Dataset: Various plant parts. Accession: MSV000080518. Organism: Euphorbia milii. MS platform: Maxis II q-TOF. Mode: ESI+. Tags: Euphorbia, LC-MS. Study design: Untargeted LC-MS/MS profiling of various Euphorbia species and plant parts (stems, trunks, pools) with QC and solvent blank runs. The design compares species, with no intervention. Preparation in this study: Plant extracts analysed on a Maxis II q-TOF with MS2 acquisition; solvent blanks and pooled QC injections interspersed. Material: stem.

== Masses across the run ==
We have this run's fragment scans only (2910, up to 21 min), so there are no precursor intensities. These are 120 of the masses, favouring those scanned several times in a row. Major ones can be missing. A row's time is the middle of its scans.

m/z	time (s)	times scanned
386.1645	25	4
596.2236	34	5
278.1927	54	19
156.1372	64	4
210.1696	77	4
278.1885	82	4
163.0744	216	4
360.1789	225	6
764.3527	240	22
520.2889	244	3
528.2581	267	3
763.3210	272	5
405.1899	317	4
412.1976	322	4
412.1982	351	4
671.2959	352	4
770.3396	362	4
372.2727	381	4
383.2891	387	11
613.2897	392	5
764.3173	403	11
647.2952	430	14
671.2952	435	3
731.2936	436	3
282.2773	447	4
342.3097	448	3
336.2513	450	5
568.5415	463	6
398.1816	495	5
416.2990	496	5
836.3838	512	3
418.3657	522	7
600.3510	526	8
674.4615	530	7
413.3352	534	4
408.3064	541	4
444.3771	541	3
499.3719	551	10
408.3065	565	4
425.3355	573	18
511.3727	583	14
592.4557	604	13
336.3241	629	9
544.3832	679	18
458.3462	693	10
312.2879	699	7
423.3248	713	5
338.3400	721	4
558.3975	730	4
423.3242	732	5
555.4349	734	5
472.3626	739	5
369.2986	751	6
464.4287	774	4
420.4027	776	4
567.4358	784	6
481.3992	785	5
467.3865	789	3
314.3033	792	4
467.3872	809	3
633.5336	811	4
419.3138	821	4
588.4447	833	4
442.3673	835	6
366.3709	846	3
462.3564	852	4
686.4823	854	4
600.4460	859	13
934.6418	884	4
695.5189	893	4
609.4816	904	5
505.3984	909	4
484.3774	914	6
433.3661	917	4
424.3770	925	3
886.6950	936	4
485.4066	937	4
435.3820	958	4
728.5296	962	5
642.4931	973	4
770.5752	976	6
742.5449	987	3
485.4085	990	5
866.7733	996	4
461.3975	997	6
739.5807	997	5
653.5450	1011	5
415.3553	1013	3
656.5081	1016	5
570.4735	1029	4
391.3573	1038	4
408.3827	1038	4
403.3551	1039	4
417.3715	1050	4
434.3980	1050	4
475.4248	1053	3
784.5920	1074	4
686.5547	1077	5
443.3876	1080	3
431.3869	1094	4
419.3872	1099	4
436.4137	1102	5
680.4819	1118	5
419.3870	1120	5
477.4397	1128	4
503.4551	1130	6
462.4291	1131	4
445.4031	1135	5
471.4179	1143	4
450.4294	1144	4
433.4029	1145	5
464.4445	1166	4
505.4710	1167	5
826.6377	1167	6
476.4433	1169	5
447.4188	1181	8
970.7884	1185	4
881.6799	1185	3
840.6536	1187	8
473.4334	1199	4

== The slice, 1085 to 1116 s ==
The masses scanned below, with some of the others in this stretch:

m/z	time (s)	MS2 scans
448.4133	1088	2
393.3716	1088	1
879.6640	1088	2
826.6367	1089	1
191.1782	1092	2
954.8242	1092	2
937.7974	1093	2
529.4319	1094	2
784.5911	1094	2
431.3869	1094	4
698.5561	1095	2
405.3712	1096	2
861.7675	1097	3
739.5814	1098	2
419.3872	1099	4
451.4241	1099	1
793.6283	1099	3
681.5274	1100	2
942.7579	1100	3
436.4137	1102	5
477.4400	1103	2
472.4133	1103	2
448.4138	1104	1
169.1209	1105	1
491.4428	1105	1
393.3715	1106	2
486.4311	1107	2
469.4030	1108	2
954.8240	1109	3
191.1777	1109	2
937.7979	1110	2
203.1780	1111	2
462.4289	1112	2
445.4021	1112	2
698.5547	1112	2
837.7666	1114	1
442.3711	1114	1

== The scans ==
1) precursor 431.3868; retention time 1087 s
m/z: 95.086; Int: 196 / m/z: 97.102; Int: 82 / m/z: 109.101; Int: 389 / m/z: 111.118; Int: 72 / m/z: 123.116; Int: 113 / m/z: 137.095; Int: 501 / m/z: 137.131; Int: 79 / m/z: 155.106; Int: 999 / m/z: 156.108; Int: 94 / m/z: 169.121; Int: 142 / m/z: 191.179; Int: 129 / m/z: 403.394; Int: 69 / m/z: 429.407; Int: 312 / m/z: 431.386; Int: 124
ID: Ion formula probably C29H51O2+.
Peaks: 95.086: C7H11+; 97.102: C7H13+; 109.101: C8H13+; 111.118: C8H15+; 123.116: C9H15+; 137.095: C9H13O+; 137.131: C10H17+; 155.106: C9H15O2+; 169.121: C10H17O2+; 191.179: C14H23+; 403.394: C28H51O+ (CO lost); 431.386: C29H51O2+ (precursor)

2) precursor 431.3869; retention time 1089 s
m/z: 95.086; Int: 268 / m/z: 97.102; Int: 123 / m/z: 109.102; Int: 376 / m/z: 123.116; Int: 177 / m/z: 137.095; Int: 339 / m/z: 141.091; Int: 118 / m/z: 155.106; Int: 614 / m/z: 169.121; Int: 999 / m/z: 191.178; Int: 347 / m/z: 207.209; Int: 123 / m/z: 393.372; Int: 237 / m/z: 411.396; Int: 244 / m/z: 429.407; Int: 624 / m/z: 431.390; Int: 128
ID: Ion formula probably C29H51O2+.
Peaks: 95.086: C7H11+; 97.102: C7H13+; 109.102: C8H13+; 123.116: C9H15+; 137.095: C9H13O+; 141.091: C8H13O2+; 155.106: C9H15O2+; 169.121: C10H17O2+; 191.178: C14H23+; 207.209: C15H27+; 393.372: C26H49O2+ (C3H2 lost); 431.390: C29H51O2+ (precursor)

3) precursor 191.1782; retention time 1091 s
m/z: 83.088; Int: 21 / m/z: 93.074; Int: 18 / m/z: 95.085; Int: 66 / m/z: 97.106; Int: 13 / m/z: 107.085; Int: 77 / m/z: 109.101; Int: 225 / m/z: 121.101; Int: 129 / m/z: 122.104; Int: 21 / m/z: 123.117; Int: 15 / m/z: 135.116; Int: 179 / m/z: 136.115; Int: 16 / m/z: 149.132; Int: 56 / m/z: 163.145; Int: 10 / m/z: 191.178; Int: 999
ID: Ion formula C14H23+; adduct and structure open.
Peaks: 95.085: C7H11+ (C7H12 lost); 107.085: C8H11+ (C6H12 lost); 109.101: C8H13+ (C6H10 lost); 121.101: C9H13+ (C5H10 lost); 123.117: C9H15+ (C5H8 lost); 135.116: C10H15+ (C4H8 lost); 149.132: C11H17+ (C3H6 lost); 191.178: C14H23+ (precursor)

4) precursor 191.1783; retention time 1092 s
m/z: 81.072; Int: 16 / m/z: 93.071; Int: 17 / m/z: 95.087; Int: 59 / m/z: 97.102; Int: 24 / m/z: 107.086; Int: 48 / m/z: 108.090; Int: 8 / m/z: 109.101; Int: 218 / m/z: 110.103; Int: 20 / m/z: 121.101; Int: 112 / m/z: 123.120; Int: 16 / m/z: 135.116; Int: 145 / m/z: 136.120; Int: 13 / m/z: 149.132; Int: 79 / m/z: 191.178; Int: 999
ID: Ion formula C14H23+; adduct and structure open.
Peaks: 93.071: C7H9+ (C7H14 lost); 97.102: C7H13+ (C7H10 lost); 107.086: C8H11+ (C6H12 lost); 109.101: C8H13+ (C6H10 lost); 121.101: C9H13+ (C5H10 lost); 135.116: C10H15+ (C4H8 lost); 149.132: C11H17+ (C3H6 lost); 191.178: C14H23+ (precursor)

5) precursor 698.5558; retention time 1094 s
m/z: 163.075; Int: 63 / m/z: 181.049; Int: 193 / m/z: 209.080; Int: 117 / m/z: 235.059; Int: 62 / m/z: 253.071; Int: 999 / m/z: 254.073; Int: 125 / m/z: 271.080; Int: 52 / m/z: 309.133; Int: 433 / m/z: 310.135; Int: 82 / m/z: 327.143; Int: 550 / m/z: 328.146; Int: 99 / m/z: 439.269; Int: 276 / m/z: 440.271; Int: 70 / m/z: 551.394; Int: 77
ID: Ion C40H76NO8+, likely [M+NH4]+ of C40H72O8; structure open.
Peaks: 163.075: C10H11O2+; 181.049: C9H9O4+; 209.080: C11H13O4+; 235.059: C12H11O5+; 253.071: C12H13O6+; 271.080: C12H15O7+; 309.133: C16H21O6+; 327.143: C16H23O7+

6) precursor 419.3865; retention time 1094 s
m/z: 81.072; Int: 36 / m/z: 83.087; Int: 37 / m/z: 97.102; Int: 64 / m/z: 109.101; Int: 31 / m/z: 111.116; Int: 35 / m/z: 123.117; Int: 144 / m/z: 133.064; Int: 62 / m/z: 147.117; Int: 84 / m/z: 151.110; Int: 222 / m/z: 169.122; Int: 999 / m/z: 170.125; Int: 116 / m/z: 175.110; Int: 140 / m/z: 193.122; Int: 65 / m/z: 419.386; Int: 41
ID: Ion formula probably C28H51O2+.
Structure candidates for C28H50O2 [M+H]+, most likely first: [(Z)-octadec-9-enyl] 3-cyclohexyl-2-methylprop-2-enoate, CCCCCCCCC=CCCCCCCCCOC(=O)C(C)=CC1CCCCC1 (16%); CCCCCCCCC=CCCCCCCCCOC(=O)C1C(C=C(C)C)C1(C)C (in silico) (9%); something else (75%)
Peaks: 97.102: C7H13+; 123.117: C9H15+; 133.064: C9H9O+; 147.117: C11H15+; 151.110: C10H15O+; 169.122: C10H17O2+; 175.110: C12H15O+; 193.122: C12H17O2+; 419.386: C28H51O2+ (precursor)

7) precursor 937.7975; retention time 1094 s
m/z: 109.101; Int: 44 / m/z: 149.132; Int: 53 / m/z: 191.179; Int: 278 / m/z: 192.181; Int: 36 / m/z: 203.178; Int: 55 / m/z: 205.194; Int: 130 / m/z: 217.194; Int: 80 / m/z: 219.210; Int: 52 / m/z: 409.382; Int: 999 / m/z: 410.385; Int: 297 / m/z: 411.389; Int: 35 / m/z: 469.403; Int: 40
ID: Ion formula probably C64H105O4+.
Structure candidates for C32H52O2 [2M+H]+, most likely first: CC(=O)OC1CCC2(C)C(CCC3(C)C2CC=C2C4C(C)C(C)CCC4(C)CCC23C)C1(C)C (9%); beta-amyrin acetate, CC(=O)OC1CCC2(C)C(CCC3(C)C2CC=C2C4CC(C)(C)CCC4(C)CCC23C)C1(C)C (6%); something else (85%)
Peaks: 109.101: C8H13+; 149.132: C11H17+; 191.179: C14H23+; 203.178: C15H23+; 205.194: C15H25+; 217.194: C16H25+; 219.210: C16H27+; 409.382: C30H49+; 469.403: C32H53O2+

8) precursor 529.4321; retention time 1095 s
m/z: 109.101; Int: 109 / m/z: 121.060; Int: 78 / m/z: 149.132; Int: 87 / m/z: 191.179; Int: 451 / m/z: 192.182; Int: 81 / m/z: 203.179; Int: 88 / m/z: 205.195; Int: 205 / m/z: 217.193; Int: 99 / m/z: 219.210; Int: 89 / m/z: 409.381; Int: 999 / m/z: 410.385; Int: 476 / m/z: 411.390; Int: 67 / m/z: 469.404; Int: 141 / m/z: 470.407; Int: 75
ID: Ranked ion formulas (unconfirmed): C28H57N4O5+ 0.08.

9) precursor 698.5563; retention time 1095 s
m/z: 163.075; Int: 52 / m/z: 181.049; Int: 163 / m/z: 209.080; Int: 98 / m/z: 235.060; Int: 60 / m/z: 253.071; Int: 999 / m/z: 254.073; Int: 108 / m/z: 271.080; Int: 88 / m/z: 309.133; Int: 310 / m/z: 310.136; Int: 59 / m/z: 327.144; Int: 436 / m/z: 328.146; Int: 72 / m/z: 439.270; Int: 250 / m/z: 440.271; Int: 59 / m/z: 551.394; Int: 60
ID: Ion C40H76NO8+, likely [M+NH4]+ of C40H72O8; structure open.
Peaks: 163.075: C10H11O2+; 181.049: C9H9O4+; 209.080: C11H13O4+; 235.060: C12H11O5+; 253.071: C12H13O6+; 271.080: C12H15O7+; 309.133: C16H21O6+; 327.144: C16H23O7+

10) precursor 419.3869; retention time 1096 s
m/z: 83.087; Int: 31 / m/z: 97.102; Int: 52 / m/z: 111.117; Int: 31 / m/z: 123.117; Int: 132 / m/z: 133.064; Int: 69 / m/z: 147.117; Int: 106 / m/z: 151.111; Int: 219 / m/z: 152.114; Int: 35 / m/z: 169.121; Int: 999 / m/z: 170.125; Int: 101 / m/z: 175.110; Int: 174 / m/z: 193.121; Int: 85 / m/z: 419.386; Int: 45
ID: Ion formula probably C28H51O2+.
Structure candidates for C28H50O2 [M+H]+, most likely first: [(Z)-octadec-9-enyl] 3-cyclohexyl-2-methylprop-2-enoate, CCCCCCCCC=CCCCCCCCCOC(=O)C(C)=CC1CCCCC1 (16%); CCCCCCCCC=CCCCCCCCCOC(=O)C1C(C=C(C)C)C1(C)C (in silico) (9%); something else (75%)
Peaks: 97.102: C7H13+; 123.117: C9H15+; 133.064: C9H9O+; 147.117: C11H15+; 151.111: C10H15O+; 169.121: C10H17O2+; 175.110: C12H15O+; 193.121: C12H17O2+; 419.386: C28H51O2+ (precursor)

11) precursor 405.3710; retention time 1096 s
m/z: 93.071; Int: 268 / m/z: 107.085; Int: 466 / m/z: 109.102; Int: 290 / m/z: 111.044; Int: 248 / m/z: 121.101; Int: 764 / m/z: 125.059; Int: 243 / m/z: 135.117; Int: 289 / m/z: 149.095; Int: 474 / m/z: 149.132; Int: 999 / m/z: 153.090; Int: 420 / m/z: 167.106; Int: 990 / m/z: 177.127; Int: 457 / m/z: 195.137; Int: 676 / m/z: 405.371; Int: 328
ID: Ranked ion formulas (unconfirmed): C27H49O2+ 0.73. Under C27H49O2+: fragments: 195.137 C12H19O2+, 177.127 C12H17O+, 167.106 C10H15O2+, 153.090 C9H13O2+, 149.132 C11H17+, 149.095 C10H13O+, 135.117 C10H15+, 125.059 C7H9O2+, 121.101 C9H13+, 111.044 C6H7O2+, 109.102 C8H13+, 107.085 C8H11+, 93.071 C7H9+.

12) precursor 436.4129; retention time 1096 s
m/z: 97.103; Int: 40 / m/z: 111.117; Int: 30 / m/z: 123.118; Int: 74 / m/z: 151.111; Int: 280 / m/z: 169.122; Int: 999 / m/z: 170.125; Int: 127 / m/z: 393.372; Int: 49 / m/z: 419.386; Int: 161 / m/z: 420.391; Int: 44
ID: Ion formula probably C28H54NO2+. This scan alone may not settle the call.
Peaks: 97.103: C7H13+; 123.118: C9H15+; 151.111: C10H15O+; 169.122: C10H17O2+; 393.372: C26H49O2+ (C2H5N lost); 419.386: C28H51O2+ (NH3 lost)

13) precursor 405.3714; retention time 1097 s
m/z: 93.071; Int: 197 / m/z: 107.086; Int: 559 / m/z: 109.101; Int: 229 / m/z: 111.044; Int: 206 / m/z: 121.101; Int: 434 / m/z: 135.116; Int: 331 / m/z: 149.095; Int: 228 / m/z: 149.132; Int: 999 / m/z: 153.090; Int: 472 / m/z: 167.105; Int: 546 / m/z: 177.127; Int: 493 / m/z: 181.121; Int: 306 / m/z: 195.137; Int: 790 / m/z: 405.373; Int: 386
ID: Ranked ion formulas (unconfirmed): C27H49O2+ 0.72. Under C27H49O2+: assigned product ions: 195.137 C12H19O2+, 181.121 C11H17O2+, 177.127 C12H17O+, 167.105 C10H15O2+, 153.090 C9H13O2+, 149.132 C11H17+, 149.095 C10H13O+, 135.116 C10H15+, 121.101 C9H13+, 111.044 C6H7O2+, 109.101 C8H13+, 107.086 C8H11+, 93.071 C7H9+.

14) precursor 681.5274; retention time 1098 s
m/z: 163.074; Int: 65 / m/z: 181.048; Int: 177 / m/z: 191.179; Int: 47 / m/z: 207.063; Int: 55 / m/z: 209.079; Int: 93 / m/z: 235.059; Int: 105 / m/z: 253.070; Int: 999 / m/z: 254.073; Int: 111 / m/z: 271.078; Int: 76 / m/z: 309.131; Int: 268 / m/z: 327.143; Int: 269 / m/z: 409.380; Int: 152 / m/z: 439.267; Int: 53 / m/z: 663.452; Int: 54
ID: Appears at about the same time as scan 5, and the two masses fit one molecule, C40H72O8, as [M+NH4]+ there and [M+H]+ here. The ion is then C40H73O8+.
Peaks: 163.074: C10H11O2+; 181.048: C9H9O4+; 191.179: C14H23+; 207.063: C11H11O4+; 209.079: C11H13O4+; 235.059: C12H11O5+; 253.070: C12H13O6+; 309.131: C16H21O6+; 327.143: C16H23O7+; 439.267: C24H39O7+

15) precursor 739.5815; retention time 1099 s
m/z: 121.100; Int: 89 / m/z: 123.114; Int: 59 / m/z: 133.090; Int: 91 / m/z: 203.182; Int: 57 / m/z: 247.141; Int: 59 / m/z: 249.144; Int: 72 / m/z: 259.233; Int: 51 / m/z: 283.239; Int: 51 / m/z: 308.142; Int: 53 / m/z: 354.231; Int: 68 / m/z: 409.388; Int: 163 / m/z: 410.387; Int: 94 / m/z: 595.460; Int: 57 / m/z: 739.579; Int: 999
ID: Ion formula probably C42H79N2O8+. This ion alone may not settle the call.
Peaks: 121.100: C9H13+; 249.144: C10H21N2O5+; 595.460: C35H63O7+; 739.579: C42H79N2O8+ (precursor)

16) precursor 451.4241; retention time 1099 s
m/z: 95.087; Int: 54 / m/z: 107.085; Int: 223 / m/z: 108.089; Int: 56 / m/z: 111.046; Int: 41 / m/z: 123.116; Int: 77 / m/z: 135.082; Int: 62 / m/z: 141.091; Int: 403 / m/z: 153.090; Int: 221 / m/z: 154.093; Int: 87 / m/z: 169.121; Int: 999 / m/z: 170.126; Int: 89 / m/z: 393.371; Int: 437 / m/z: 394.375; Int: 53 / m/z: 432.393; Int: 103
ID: Low-mass fragments fit 95.087 C7H11+. Ranked ion formulas (unconfirmed): C28H55N2O2+ 0.41.

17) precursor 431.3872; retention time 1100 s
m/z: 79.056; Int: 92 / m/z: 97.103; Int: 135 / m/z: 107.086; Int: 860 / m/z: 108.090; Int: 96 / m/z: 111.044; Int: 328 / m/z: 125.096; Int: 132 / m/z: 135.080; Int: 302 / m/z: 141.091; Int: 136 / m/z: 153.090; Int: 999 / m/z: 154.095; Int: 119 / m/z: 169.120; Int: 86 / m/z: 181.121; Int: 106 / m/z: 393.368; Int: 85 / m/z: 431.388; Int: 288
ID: Ion formula probably C29H51O2+. This ion alone may not settle the call.
Peaks: 79.056: C6H7+; 97.103: C7H13+; 107.086: C8H11+; 111.044: C6H7O2+; 125.096: C8H13O+; 135.080: C9H11O+; 141.091: C8H13O2+; 153.090: C9H13O2+; 169.120: C10H17O2+; 181.121: C11H17O2+; 393.368: C26H49O2+ (C3H2 lost); 431.388: C29H51O2+ (precursor)

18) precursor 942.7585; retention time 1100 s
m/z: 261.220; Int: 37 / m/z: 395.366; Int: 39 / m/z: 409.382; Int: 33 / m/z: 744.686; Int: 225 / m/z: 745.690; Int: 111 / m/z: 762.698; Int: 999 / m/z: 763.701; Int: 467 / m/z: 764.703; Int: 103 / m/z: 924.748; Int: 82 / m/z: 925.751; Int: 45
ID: A weak lead: HexCer 48:2;O5, C54H103NO11, [M+H]+.
Peaks: 744.686: C48H90NO4+; 762.698: C48H92NO5+; 924.748: C54H102NO10+ (H2O lost)

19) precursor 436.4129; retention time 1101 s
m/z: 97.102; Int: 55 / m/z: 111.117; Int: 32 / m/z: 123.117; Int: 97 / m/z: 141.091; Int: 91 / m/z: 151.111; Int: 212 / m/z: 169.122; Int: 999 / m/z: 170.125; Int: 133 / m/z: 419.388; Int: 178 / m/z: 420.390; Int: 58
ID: Ion formula probably C28H54NO2+. This scan alone may not settle the call.
Peaks: 97.102: C7H13+; 123.117: C9H15+; 141.091: C8H13O2+; 151.111: C10H15O+; 169.122: C10H17O2+; 419.388: C28H51O2+ (NH3 lost)

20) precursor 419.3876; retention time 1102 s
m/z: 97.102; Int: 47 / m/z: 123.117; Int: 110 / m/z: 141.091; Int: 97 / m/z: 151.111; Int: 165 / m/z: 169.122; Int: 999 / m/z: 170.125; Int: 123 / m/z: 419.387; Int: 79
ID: Ion C28H51O2+, likely [M+H]+ of C28H50O2; structure open.
Structure candidates for C28H50O2 [M+H]+, most likely first: [(Z)-octadec-9-enyl] 3-cyclohexyl-2-methylprop-2-enoate, CCCCCCCCC=CCCCCCCCCOC(=O)C(C)=CC1CCCCC1 (16%); CCCCCCCCC=CCCCCCCCCOC(=O)C1C(C=C(C)C)C1(C)C (in silico) (9%); something else (75%)
Peaks: 97.102: C7H13+; 123.117: C9H15+; 141.091: C8H13O2+; 151.111: C10H15O+; 169.122: C10H17O2+; 419.387: C28H51O2+ (precursor)

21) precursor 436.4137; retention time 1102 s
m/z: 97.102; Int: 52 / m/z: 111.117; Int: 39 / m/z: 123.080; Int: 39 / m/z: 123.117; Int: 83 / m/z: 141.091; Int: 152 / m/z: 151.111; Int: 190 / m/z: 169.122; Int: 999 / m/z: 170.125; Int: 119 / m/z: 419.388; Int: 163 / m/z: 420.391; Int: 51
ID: Comes out with scan 20, and together they fit one molecule, C28H50O2, as [M+H]+ there and [M+NH4]+ here. That would make the ion C28H54NO2+.
Peaks: 97.102: C7H13+; 123.117: C9H15+; 141.091: C8H13O2+; 151.111: C10H15O+; 169.122: C10H17O2+; 419.388: C28H51O2+ (NH3 lost)

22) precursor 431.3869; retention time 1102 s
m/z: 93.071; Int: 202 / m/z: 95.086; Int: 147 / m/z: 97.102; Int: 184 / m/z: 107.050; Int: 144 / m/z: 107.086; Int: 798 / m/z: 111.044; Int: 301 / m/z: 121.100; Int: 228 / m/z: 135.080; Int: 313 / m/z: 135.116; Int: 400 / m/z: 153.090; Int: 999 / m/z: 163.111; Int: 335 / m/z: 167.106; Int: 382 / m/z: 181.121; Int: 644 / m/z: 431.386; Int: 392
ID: Ion formula probably C29H51O2+. This ion alone may not settle the call.
Peaks: 93.071: C7H9+; 95.086: C7H11+; 97.102: C7H13+; 107.050: C7H7O+; 107.086: C8H11+; 111.044: C6H7O2+; 121.100: C9H13+; 135.080: C9H11O+; 135.116: C10H15+; 153.090: C9H13O2+; 163.111: C11H15O+; 167.106: C10H15O2+; 181.121: C11H17O2+; 431.386: C29H51O2+ (precursor)

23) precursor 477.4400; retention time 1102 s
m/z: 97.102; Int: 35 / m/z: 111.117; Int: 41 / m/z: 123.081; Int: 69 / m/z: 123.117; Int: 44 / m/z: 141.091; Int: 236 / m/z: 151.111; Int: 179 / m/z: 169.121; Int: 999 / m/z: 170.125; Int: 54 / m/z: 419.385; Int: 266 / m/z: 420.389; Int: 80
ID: Ranked ion formulas (unconfirmed): C30H57N2O2+ 0.39.

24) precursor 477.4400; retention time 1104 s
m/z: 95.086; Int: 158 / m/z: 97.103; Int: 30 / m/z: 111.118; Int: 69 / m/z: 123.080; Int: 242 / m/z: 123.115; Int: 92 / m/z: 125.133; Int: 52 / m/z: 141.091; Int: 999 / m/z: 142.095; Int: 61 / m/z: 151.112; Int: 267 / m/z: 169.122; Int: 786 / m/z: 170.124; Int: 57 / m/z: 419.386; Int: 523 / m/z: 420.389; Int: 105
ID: Low-mass fragments fit 125.133 C9H17+, 111.118 C8H15+, 95.086 C7H11+. Ranked ion formulas (unconfirmed): C30H57N2O2+ 0.49.

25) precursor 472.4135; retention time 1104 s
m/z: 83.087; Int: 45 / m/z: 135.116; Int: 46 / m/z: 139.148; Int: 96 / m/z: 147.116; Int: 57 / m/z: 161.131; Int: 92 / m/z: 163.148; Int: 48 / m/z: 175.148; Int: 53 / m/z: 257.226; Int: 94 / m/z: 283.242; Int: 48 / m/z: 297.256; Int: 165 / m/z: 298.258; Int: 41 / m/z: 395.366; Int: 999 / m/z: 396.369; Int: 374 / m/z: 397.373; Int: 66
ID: Ion C31H54NO2+, likely [M+NH4]+ of C31H50O2; structure open.
Peaks: 83.087: C6H11+; 135.116: C10H15+; 139.148: C10H19+; 147.116: C11H15+; 161.131: C12H17+; 163.148: C12H19+; 175.148: C13H19+; 257.226: C19H29+; 283.242: C21H31+; 297.256: C22H33+; 395.366: C29H47+ (C2H7NO2 lost)

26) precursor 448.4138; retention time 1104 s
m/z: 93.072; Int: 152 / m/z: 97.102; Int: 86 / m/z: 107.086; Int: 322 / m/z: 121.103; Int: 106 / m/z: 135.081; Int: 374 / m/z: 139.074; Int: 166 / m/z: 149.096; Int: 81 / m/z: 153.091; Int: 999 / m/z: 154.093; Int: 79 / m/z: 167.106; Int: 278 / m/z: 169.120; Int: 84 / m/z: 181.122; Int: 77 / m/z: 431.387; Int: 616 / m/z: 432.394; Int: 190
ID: Ion formula probably C29H54NO2+.
Peaks: 97.102: C7H13+; 107.086: C8H11+; 121.103: C9H13+; 135.081: C9H11O+; 139.074: C8H11O2+; 149.096: C10H13O+; 153.091: C9H13O2+; 167.106: C10H15O2+; 169.120: C10H17O2+; 181.122: C11H17O2+; 431.387: C29H51O2+ (NH3 lost)

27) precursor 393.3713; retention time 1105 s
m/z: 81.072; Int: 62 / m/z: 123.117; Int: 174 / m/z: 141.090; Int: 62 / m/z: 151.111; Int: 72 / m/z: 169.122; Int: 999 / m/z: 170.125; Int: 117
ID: Ion C26H49O2+, likely [M+H]+ of C26H48O2; structure open. Likely class: Fatty Acyls.
Peaks: 123.117: C9H15+; 141.090: C8H13O2+; 151.111: C10H15O+; 169.122: C10H17O2+

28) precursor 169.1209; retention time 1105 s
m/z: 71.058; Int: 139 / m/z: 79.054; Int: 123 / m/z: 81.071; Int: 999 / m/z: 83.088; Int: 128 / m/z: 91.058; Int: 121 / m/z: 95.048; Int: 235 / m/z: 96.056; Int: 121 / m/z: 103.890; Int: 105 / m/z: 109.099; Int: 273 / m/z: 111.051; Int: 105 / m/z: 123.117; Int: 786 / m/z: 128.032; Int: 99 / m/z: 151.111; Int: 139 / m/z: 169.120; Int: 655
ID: Ion C10H17O2+, likely [M+H]+ of C10H16O2; structure open. This scan alone may not settle the call.
Structure candidates for C10H16O2 [M+H]+, most likely first: Massoia lactone, CCCCCC1CC=CC(=O)O1 (39%); 3-methyl-2-(3-methylbutyl)-2H-furan-5-one, CC1=CC(=O)OC1CCC(C)C (18%); 3-methyl-2-pentyl-2H-furan-5-one, CCCCCC1OC(=O)C=C1C (8%); something else (35%)
Peaks: 79.054: C6H7+ (C4H10O2 lost); 81.071: C6H9+ (C4H8O2 lost); 95.048: C6H7O+ (C4H10O lost); 109.099: C8H13+ (C2H4O2 lost); 123.117: C9H15+ (CH2O2 lost); 151.111: C10H15O+ (H2O lost); 169.120: C10H17O2+ (precursor)

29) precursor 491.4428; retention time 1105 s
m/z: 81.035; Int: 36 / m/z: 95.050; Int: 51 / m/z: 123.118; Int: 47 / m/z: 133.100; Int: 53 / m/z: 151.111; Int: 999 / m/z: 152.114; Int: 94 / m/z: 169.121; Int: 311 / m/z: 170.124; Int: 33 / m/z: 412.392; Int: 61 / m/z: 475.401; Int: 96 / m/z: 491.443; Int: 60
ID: Ion formula probably C32H59O3+.
Peaks: 95.050: C6H7O+; 123.118: C9H15+; 133.100: C10H13+; 151.111: C10H15O+; 169.121: C10H17O2+; 491.443: C32H59O3+ (precursor)

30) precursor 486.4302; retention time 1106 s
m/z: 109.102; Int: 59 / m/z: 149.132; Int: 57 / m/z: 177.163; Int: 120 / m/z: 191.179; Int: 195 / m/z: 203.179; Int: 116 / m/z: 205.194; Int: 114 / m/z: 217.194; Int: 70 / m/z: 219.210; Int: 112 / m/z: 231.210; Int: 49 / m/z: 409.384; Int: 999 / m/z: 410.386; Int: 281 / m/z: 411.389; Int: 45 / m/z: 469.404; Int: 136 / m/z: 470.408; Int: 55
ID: Ion formula C32H56NO2+; adduct and structure open. Likely class: Prenol lipids.
Peaks: 109.102: C8H13+; 149.132: C11H17+; 177.163: C13H21+; 191.179: C14H23+; 203.179: C15H23+; 205.194: C15H25+; 217.194: C16H25+; 219.210: C16H27+; 231.210: C17H27+; 409.384: C30H49+ (C2H7NO2 lost); 469.404: C32H53O2+ (NH3 lost)

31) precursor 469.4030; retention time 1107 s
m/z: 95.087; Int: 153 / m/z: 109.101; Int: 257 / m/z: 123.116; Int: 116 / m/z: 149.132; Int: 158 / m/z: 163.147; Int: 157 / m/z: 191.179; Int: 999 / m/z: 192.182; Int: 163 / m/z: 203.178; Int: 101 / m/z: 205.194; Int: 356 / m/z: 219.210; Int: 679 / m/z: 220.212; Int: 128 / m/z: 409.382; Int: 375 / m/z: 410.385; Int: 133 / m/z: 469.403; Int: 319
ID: Ion formula C32H53O2+; adduct and structure open. Likely class: Prenol lipids.
Peaks: 95.087: C7H11+; 109.101: C8H13+; 123.116: C9H15+; 149.132: C11H17+; 163.147: C12H19+; 191.179: C14H23+; 203.178: C15H23+; 205.194: C15H25+; 219.210: C16H27+; 409.382: C30H49+ (C2H4O2 lost); 469.403: C32H53O2+ (precursor)

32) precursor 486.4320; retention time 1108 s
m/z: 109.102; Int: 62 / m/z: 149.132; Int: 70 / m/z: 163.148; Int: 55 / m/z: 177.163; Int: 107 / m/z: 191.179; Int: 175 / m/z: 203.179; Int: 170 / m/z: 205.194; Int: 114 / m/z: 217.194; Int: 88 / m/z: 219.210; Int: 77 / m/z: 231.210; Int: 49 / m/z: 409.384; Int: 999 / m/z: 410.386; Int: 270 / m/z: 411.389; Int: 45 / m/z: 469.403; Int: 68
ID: Ion C32H56NO2+, likely [M+NH4]+ of C32H52O2; structure open. Likely class: Prenol lipids.
Structure candidates for C32H52O2 [M+NH4]+, most likely first: lupeol acetate, C=C(C)C1CCC2(C)CCC3(C)C(CCC4C5(C)CCC(OC(C)=O)C(C)(C)C5CCC43C)C12 (19%); taraxasterol acetate, C=C1CCC2(C)CCC3(C)C(CCC4C5(C)CCC(OC(C)=O)C(C)(C)C5CCC43C)C2C1C (12%); Germanicol acetate, CC(=O)OC1CCC2(C)C(CCC3(C)C2CCC2C4=CC(C)(C)CCC4(C)CCC23C)C1(C)C (9%); something else (60%)
Peaks: 109.102: C8H13+; 149.132: C11H17+; 163.148: C12H19+; 177.163: C13H21+; 191.179: C14H23+; 203.179: C15H23+; 205.194: C15H25+; 217.194: C16H25+; 219.210: C16H27+; 231.210: C17H27+; 409.384: C30H49+ (C2H7NO2 lost); 469.403: C32H53O2+ (NH3 lost)

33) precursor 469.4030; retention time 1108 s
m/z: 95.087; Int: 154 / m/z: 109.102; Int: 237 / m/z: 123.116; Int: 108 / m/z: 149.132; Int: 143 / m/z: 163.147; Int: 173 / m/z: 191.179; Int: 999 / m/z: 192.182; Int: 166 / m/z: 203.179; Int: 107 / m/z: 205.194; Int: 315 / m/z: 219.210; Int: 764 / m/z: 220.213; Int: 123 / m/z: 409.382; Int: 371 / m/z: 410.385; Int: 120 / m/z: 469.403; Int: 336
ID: Ion formula C32H53O2+; adduct and structure open. Likely class: Prenol lipids.
Peaks: 95.087: C7H11+; 109.102: C8H13+; 123.116: C9H15+; 149.132: C11H17+; 163.147: C12H19+; 191.179: C14H23+; 203.179: C15H23+; 205.194: C15H25+; 219.210: C16H27+; 409.382: C30H49+ (C2H4O2 lost); 469.403: C32H53O2+ (precursor)

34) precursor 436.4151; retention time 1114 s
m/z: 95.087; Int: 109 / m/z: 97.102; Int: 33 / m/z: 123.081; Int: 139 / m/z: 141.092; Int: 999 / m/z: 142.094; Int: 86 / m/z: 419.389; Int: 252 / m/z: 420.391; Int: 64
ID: Elutes with scan 20, and the two masses fit one molecule, C28H50O2, as [M+H]+ there and [M+NH4]+ here. So this ion is probably C28H54NO2+.
Peaks: 95.087: C7H11+; 123.081: C8H11O+; 141.092: C8H13O2+; 419.389: C28H51O2+ (NH3 lost)

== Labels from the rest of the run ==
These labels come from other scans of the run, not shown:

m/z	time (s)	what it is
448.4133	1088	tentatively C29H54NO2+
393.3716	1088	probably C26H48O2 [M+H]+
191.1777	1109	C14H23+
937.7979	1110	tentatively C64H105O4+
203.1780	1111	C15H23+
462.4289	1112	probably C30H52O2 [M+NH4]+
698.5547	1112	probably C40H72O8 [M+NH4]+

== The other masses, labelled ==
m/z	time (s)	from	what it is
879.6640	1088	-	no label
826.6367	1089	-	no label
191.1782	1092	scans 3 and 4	C14H23+
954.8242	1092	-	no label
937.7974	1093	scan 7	tentatively C64H105O4+
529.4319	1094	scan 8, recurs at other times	no label (perhaps background, or a peak's tail)
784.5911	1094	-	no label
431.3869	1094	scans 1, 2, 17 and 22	tentatively C29H51O2+
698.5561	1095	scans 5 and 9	probably C40H72O8 [M+NH4]+
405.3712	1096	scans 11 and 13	no label
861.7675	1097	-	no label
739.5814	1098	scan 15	tentatively C42H79N2O8+
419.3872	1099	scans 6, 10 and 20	probably C28H50O2 [M+H]+
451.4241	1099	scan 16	no label
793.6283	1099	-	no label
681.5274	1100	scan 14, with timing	probably [M+H]+ of the molecule that gives 698.5561 (C40H72O8)
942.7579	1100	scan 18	tentatively HexCer 48:2;O5, C54H103NO11 [M+H]+
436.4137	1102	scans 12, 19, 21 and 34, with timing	probably [M+NH4]+ of the molecule that gives 419.3872 (C28H50O2)
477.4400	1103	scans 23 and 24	no label
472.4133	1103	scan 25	probably C31H50O2 [M+NH4]+
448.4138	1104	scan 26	tentatively C29H54NO2+
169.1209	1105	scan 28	probably C10H16O2 [M+H]+
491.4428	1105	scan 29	tentatively C32H59O3+
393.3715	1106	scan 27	probably C26H48O2 [M+H]+
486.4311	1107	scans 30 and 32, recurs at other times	probably C32H52O2 [M+NH4]+ (perhaps background, or a peak's tail)
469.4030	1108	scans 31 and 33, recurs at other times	C32H53O2+ (perhaps background, or a peak's tail)
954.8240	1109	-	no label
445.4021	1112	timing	probably [M+H]+ of the molecule that gives 462.4289 (C30H52O2)
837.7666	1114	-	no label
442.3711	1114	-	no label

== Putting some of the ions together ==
- At 1095 s, 2 masses probably come from one molecule, C40H72O8: 698.5561 [M+NH4]+ and 681.5274 [M+H]+.
- At 1099 s, 2 masses probably come from one molecule, C28H50O2: 419.3872 [M+H]+ and 436.4137 [M+NH4]+.
- At 1112 s, 2 masses probably come from one molecule, C30H52O2: 462.4289 [M+NH4]+ and 445.4021 [M+H]+.